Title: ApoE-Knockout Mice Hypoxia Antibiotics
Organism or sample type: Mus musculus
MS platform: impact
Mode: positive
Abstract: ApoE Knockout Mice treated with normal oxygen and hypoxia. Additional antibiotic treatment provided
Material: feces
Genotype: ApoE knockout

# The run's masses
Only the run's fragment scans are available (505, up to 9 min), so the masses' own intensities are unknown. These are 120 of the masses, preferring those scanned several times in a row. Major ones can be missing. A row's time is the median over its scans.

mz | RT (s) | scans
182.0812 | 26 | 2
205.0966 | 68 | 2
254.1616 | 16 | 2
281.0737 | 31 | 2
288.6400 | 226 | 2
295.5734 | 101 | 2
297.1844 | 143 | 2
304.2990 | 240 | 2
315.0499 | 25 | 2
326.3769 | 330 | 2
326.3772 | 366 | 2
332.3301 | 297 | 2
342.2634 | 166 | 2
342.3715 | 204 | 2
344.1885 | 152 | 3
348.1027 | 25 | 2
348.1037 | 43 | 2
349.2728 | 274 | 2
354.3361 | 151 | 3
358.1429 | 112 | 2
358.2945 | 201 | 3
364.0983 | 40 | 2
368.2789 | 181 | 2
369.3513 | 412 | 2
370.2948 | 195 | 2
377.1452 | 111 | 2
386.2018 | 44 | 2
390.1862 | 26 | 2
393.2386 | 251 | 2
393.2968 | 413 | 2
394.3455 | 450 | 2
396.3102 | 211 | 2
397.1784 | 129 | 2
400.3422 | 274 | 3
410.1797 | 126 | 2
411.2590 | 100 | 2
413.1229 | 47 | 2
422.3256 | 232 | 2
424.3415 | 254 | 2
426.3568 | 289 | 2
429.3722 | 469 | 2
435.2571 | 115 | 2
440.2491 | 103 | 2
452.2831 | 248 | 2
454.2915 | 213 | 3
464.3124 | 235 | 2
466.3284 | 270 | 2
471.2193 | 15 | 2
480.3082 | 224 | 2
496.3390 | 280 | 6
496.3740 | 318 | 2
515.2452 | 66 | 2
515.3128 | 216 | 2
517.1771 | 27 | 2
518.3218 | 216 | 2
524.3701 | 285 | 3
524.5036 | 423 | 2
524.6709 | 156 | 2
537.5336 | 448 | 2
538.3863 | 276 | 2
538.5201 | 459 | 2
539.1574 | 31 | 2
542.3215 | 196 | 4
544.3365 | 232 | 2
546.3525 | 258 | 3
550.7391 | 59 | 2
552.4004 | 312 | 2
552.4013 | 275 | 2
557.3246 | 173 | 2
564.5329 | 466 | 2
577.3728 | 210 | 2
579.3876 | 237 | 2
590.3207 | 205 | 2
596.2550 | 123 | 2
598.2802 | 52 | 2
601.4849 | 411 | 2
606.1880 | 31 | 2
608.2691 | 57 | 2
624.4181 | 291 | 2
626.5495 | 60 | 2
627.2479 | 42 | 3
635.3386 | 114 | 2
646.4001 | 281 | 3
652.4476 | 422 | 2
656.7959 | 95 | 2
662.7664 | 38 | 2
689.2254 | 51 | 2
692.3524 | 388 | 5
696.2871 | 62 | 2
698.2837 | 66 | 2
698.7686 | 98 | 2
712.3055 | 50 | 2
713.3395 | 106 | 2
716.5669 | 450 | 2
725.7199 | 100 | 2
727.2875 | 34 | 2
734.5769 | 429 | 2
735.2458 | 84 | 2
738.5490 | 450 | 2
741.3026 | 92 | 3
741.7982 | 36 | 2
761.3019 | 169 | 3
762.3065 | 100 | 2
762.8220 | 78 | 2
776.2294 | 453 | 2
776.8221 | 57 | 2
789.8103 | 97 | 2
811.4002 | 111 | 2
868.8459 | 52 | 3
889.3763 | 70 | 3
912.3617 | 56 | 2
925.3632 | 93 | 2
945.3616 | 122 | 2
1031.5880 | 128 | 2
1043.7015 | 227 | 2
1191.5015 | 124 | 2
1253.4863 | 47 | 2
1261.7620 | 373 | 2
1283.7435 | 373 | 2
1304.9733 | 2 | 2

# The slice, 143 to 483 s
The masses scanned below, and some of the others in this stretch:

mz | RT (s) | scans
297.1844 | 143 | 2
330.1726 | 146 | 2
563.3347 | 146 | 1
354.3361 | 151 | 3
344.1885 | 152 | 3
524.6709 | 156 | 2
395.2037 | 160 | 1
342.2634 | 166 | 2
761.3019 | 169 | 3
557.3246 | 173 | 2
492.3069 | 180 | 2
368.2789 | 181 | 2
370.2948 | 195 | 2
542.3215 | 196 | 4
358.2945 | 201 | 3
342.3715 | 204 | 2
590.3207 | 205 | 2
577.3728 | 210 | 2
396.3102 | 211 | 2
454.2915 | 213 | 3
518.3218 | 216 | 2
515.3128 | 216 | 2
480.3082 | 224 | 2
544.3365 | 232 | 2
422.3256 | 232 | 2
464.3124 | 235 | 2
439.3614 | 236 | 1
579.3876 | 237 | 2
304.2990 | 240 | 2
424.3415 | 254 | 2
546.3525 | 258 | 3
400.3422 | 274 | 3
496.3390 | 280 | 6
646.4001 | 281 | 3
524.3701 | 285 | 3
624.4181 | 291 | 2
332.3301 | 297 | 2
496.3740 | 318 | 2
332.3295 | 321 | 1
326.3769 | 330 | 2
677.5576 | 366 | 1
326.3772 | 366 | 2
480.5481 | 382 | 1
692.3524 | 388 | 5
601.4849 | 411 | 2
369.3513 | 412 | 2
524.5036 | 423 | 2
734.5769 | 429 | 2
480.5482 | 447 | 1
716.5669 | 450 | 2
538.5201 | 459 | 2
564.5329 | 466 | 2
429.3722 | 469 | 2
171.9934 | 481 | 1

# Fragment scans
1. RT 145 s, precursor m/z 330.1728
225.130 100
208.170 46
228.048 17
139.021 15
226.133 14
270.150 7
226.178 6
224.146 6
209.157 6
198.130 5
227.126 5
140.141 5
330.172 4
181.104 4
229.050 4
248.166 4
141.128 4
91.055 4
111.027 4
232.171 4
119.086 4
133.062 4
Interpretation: Tentative composition C16H28NO4S+. A better scan would help confirm this.
Fragment ions:
  139.021 C7H7OS+
  181.104 C11H17S+
  198.130 C11H20NS+
  208.170 C13H22NO+
  224.146 C13H22NS+
  225.130 C13H21OS+
  330.172 precursor

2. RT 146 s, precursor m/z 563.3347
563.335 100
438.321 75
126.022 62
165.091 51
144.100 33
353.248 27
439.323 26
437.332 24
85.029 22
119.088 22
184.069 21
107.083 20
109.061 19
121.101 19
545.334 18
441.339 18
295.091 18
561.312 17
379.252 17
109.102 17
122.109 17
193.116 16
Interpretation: Tentative composition C27H51N2O8S+. A better scan would help confirm this.
Fragment ions:
  109.061 C2H9N2O3+
  121.101 C9H13+
  126.022 C2H8NO3S+
  165.091 C10H13O2+
  295.091 C13H15N2O6+
  353.248 C24H33O2+
  379.252 C19H39O5S+
  437.332 C26H47NO2S+•
  438.321 C25H44NO5+
  441.339 C26H49O3S+
  563.335 precursor
Chance of each structure for C27H50N2O8S [M+H]+:
  0.11 C[N+](C)(C)CC(CC(=O)[O-])OC(=O)CCCCCCCC=CCCCCCCCC(=O)NCCS(=O)(=O)O (in silico)
  0.89 not listed

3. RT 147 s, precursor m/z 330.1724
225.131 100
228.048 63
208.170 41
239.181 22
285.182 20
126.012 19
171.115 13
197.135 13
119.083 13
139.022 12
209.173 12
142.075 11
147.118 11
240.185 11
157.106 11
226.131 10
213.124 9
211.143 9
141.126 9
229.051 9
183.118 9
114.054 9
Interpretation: Tentative composition C16H28NO4S+. A better scan would help confirm this.

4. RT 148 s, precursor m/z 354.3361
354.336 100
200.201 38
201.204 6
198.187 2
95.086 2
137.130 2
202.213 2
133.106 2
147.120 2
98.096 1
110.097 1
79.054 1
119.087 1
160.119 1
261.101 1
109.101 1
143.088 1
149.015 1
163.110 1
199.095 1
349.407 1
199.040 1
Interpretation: Likely formula C22H43NO2 ([M+H]+, ion C22H44NO2+). A better scan would help confirm this.
Fragment ions:
  95.086 C7H11+
  200.201 C12H26NO+
  354.336 precursor

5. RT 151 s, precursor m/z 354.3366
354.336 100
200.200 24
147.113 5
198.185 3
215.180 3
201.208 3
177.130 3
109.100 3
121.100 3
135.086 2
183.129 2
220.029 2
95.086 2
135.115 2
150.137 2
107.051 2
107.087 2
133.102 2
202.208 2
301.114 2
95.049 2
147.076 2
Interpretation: Tentative composition C22H44NO2+.
Fragment ions:
  95.049 C6H7O+
  95.086 C7H11+
  109.100 C8H13+
  121.100 C9H13+
  198.185 C12H24NO+
  200.200 C12H26NO+
  354.336 precursor

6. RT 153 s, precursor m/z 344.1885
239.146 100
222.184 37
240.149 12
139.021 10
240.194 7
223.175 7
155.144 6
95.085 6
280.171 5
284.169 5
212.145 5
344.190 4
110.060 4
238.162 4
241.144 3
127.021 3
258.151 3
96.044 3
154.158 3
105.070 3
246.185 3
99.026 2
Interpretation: Tentative composition C17H30NO4S+.
Fragment ions:
  95.085 C7H11+
  139.021 C7H7OS+
  222.184 C14H24NO+
  239.146 C14H23OS+
  344.190 precursor

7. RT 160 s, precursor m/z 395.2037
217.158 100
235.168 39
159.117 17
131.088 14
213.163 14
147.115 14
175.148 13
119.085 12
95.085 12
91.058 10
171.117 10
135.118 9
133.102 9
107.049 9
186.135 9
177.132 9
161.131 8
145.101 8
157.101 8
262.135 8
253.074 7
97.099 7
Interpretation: Composition C19H32NaO7+; not identified further. Another ion of the same compound would help confirm this.
Fragment ions:
  95.085 C7H11+
  107.049 C7H7O+
  119.085 C9H11+
  133.102 C10H13+
  145.101 C11H13+
  157.101 C12H13+
  159.117 C12H15+
  171.117 C13H15+
  175.148 C13H19+
  213.163 C16H21+
  217.158 C15H21O+

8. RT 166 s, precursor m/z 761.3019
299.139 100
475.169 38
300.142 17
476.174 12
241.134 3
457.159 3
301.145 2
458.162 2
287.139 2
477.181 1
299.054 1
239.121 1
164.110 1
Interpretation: [M+H]+ of C39H44N4O12; a weak lead is Bilirubin glucuronide, C=CC1=C(C)C(=Cc2[nH]c(Cc3[nH]c(C=C4NC(=O)C(C)=C4C=C)c(C)c3CCC(=O)O)c(CCC(=O)OC3OC(C(=O)O)C(O)C(O)C3O)c2C)NC1=O or something close to it. Likely class: Tetrapyrroles and derivatives.
Fragment ions:
  299.139 C17H19N2O3+
  475.169 C23H27N2O9+
Chance of each structure for C39H44N4O12 [M+H]+:
  0.23 Bilirubin glucuronide, C=CC1=C(C)C(=Cc2[nH]c(Cc3[nH]c(C=C4NC(=O)C(C)=C4C=C)c(C)c3CCC(=O)O)c(CCC(=O)OC3OC(C(=O)O)C(O)C(O)C3O)c2C)NC1=O
  0.21 mono(glucosyluronic acid)bilirubin, C=CC1=C(C)C(=Cc2[nH]c(Cc3[nH]c(C=C4NC(=O)C(C)=C4C=C)c(C)c3CCC(=O)OC3OC(C(=O)O)C(O)C(O)C3O)c(CCC(=O)O)c2C)NC1=O
  0.03 C=CC1=C(C)C(=Cc2[nH]c(Cc3[nH]c(C=C4NC(=O)C(C)=C4C=C)c(C)c3CCC(=O)O)c(CCC(=O)OC3C(O)C(O)OC(C(=O)O)C3O)c2C)NC1=O
  0.03 C=CC1=C(C)C(=Cc2[nH]c(Cc3[nH]c(C=C4NC(=O)C(C)=C4C=C)c(C)c3CCC(=O)O)c(CCC(=O)OC3C(O)OC(C(=O)O)C(O)C3O)c2C)NC1=O
  0.50 not listed

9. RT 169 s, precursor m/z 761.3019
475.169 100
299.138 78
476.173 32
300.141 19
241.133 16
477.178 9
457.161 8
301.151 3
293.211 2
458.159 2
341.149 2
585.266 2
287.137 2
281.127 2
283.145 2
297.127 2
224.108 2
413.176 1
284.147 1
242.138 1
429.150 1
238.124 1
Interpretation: Likely formula C39H44N4O12 ([M+H]+, ion C39H45N4O12+). Likely class: Tetrapyrroles and derivatives.
Fragment ions:
  241.133 C15H17N2O+
  299.138 C17H19N2O3+
  457.161 C23H25N2O8+
  475.169 C23H27N2O9+
Chance of each structure for C39H44N4O12 [M+H]+:
  0.22 Bilirubin glucuronide, C=CC1=C(C)C(=Cc2[nH]c(Cc3[nH]c(C=C4NC(=O)C(C)=C4C=C)c(C)c3CCC(=O)O)c(CCC(=O)OC3OC(C(=O)O)C(O)C(O)C3O)c2C)NC1=O
  0.13 mono(glucosyluronic acid)bilirubin, C=CC1=C(C)C(=Cc2[nH]c(Cc3[nH]c(C=C4NC(=O)C(C)=C4C=C)c(C)c3CCC(=O)OC3OC(C(=O)O)C(O)C(O)C3O)c(CCC(=O)O)c2C)NC1=O
  0.12 C=CC1=C(C)C(=Cc2[nH]c(Cc3[nH]c(C=C4NC(=O)C(C)=C4C=C)c(C)c3CCC(=O)O)c(CCC(=O)OC3C(O)OC(C(=O)O)C(O)C3O)c2C)NC1=O
  0.04 C=CC1=C(C)C(=Cc2[nH]c(Cc3[nH]c(C=C4NC(=O)C(C)=C4C=C)c(C)c3CCC(=O)OC3C(O)C(O)OC(C(=O)O)C3O)c(CCC(=O)O)c2C)NC1=O
  0.03 C=CC1=C(C)C(=Cc2[nH]c(Cc3[nH]c(C=C4NC(=O)C(C)=C4C=C)c(C)c3CCC(=O)O)c(CCC(=O)OC3C(O)C(O)OC(C(=O)O)C3O)c2C)NC1=O
  0.46 not listed

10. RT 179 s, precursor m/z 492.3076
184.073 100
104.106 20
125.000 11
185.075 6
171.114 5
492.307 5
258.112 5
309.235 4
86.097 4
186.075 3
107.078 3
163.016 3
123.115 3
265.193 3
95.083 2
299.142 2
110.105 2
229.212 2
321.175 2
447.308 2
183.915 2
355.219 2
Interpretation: lysophosphatidylcholine; LPC 16:2; C24H46NO7P; [M+H]+.
Fragment ions:
  104.106 C5H14NO+
  125.000 C2H6O4P+
  184.073 C5H15NO4P+
  258.112 C15H16NO3+
  492.307 precursor

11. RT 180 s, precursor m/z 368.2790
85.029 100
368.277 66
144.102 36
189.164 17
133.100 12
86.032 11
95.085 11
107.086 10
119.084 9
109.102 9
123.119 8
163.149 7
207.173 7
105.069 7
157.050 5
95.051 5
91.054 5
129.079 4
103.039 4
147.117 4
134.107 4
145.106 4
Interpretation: Composition C21H38NO4+; not identified further. Likely class: Fatty Acyls.
Fragment ions:
  85.029 C4H5O2+
  91.054 C7H7+
  95.085 C7H11+
  103.039 C4H7O3+
  105.069 C8H9+
  107.086 C8H11+
  109.102 C8H13+
  133.100 C10H13+
  144.102 C7H14NO2+
  147.117 C11H15+
  157.050 C7H9O4+
  163.149 C12H19+
  189.164 C14H21+
  368.277 precursor

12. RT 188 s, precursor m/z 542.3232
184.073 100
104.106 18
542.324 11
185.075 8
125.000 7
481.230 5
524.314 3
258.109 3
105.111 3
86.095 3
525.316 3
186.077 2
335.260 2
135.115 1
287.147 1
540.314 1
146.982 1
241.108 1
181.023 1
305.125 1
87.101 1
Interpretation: LPC 20:5, C28H48NO7P, [M+H]+; lysophosphatidylcholine by its class-specific fragments.
Fragment ions:
  104.106 C5H14NO+
  125.000 C2H6O4P+
  184.073 C5H15NO4P+
  542.324 precursor

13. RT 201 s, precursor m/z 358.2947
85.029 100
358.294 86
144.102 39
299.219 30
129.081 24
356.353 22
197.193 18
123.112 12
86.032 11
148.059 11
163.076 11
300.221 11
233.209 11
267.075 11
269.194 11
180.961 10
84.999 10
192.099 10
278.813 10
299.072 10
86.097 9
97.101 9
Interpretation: [M+H]+ of CAR 13:0, C20H39NO4 (rule-based lipid annotation).
Fragment ions:
  85.029 C4H5O2+
  86.097 C5H12N+
  97.101 C7H13+
  144.102 C7H14NO2+
  163.076 C10H11O2+
  358.294 precursor

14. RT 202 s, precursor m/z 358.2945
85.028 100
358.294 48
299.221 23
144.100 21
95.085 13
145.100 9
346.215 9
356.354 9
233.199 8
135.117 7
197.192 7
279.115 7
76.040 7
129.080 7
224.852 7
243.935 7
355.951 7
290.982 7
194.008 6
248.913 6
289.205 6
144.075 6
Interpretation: Composition C20H40NO4+; not identified further. Likely class: Fatty Acyls.
Fragment ions:
  76.040 C2H6NO2+
  85.028 C4H5O2+
  95.085 C7H11+
  135.117 C10H15+
  299.221 C17H31O4+
  358.294 precursor

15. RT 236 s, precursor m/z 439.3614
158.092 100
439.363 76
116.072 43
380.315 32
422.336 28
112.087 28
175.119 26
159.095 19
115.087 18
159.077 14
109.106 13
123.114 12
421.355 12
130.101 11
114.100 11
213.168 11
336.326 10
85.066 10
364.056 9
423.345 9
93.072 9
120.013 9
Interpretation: Likely formula C24H46N4O3 ([M+H]+, ion C24H47N4O3+). Likely class: Carboxylic acids and derivatives.
Fragment ions:
  85.066 C5H9O+
  112.087 C5H10N3+
  115.087 C5H11N2O+
  158.092 C6H12N3O2+
  159.077 C6H11N2O3+
  175.119 C6H15N4O2+
  336.326 C22H42NO+
  380.315 C23H42NO3+
  421.355 C24H45N4O2+
  422.336 C24H44N3O3+
  439.363 precursor

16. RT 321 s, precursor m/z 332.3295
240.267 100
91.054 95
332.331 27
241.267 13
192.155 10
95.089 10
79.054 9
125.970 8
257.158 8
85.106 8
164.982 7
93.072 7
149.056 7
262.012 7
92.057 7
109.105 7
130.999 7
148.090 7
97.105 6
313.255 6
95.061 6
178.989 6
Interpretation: Precursor loses C3H9NO2 to 241.267. Small ions: 95.061 C5H7N2+, 91.054 C7H7+, 79.054 C6H7+.

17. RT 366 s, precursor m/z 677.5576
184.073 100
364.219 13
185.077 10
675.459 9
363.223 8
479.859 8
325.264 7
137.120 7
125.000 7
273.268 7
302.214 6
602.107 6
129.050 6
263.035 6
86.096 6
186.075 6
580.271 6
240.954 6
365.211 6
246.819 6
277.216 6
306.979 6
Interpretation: Fragments are those of a sphingomyelin. Mass fits SM 32:0;O2, C37H77N2O6P, as [M+H]+.
Fragment ions:
  86.096 C5H12N+
  125.000 C2H6O4P+
  184.073 C5H15NO4P+
  277.216 C18H29O2+

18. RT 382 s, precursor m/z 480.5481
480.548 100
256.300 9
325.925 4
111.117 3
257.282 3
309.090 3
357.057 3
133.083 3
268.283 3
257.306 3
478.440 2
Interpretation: Tentative composition C33H70N+. A better scan would help confirm this.

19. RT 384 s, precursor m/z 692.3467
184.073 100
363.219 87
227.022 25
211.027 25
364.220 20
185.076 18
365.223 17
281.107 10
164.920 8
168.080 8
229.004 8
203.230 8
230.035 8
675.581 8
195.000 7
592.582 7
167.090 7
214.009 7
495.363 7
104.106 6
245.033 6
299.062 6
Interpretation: Small ions: 104.106 C5H14NO+.

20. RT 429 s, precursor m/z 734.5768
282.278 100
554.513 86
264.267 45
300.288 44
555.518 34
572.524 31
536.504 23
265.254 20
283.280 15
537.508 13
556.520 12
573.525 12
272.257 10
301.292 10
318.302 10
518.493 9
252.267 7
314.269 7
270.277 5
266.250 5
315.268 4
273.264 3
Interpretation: Likely formula C40H79NO10 ([M+H]+, ion C40H80NO10+). Likely class: Sphingolipids.
Fragment ions:
  282.278 C18H36NO+
  300.288 C18H38NO2+
  314.269 C18H36NO3+
  315.268 C22H35O+
  536.504 C34H66NO3+
  554.513 C34H68NO4+
  572.524 C34H70NO5+

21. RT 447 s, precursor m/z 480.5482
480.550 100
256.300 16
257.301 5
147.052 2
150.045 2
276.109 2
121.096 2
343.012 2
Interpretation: Tentative composition C33H70N+. A better scan would help confirm this.
Fragment ions:
  256.300 C17H38N+
  480.550 precursor
Chance of each structure for C33H69N [M+H]+:
  0.27 N-hexadecyl-N-methylhexadecan-1-amine, CCCCCCCCCCCCCCCCN(C)CCCCCCCCCCCCCCCC
  0.73 not listed

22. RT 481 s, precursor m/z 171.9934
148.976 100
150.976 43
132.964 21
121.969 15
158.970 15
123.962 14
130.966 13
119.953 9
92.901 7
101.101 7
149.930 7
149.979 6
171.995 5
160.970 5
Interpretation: Likely inorganic or metal-containing ion.

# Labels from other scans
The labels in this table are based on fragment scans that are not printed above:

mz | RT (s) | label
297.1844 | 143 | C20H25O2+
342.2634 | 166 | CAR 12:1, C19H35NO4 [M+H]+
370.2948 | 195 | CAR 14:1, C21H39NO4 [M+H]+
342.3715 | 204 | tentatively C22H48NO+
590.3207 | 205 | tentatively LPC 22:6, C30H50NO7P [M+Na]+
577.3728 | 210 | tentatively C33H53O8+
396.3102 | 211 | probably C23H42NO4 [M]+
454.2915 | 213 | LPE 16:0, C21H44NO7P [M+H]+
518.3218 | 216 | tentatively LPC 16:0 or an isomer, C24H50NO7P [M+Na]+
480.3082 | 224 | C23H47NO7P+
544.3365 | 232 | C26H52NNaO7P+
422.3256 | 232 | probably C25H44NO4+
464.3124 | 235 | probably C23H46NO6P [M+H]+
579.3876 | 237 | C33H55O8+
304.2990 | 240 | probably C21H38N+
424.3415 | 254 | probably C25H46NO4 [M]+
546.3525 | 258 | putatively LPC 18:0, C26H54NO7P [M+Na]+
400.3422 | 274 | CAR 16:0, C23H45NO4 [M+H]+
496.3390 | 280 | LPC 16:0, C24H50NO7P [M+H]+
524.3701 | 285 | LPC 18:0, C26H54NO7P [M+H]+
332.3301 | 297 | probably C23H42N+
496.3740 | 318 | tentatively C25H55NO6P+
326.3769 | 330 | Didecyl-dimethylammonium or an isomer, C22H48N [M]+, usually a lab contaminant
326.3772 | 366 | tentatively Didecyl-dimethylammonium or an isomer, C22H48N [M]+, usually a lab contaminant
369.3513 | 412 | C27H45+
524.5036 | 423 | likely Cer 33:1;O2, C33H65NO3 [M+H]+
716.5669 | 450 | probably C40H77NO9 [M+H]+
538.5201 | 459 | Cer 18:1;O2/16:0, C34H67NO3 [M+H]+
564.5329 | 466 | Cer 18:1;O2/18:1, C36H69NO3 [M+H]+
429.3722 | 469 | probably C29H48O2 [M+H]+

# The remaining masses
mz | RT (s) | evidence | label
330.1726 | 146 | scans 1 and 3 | tentatively C16H28NO4S+
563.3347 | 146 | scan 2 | tentatively C27H51N2O8S+
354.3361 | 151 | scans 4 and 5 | probably C22H43NO2 [M+H]+
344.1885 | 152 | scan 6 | tentatively C17H30NO4S+
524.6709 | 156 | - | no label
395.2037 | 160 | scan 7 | probably C19H32NaO7+
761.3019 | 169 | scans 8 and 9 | tentatively Bilirubin glucuronide or an isomer, C39H44N4O12 [M+H]+
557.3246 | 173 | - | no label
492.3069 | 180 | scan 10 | LPC 16:2, C24H46NO7P [M+H]+
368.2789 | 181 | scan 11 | C21H38NO4+
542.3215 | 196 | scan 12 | LPC 20:5, C28H48NO7P [M+H]+
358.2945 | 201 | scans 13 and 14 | CAR 13:0, C20H39NO4 [M+H]+
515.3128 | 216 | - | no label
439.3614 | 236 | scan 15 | probably C24H46N4O3 [M+H]+
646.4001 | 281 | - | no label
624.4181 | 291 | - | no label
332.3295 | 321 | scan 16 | no label
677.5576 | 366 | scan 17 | SM 32:0;O2, C37H77N2O6P [M+H]+
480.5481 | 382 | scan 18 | tentatively C33H70N+
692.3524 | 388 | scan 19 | no label
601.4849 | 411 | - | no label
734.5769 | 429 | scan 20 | probably C40H79NO10 [M+H]+
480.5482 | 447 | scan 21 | tentatively C33H70N+
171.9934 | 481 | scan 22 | probably an inorganic or metal-containing ion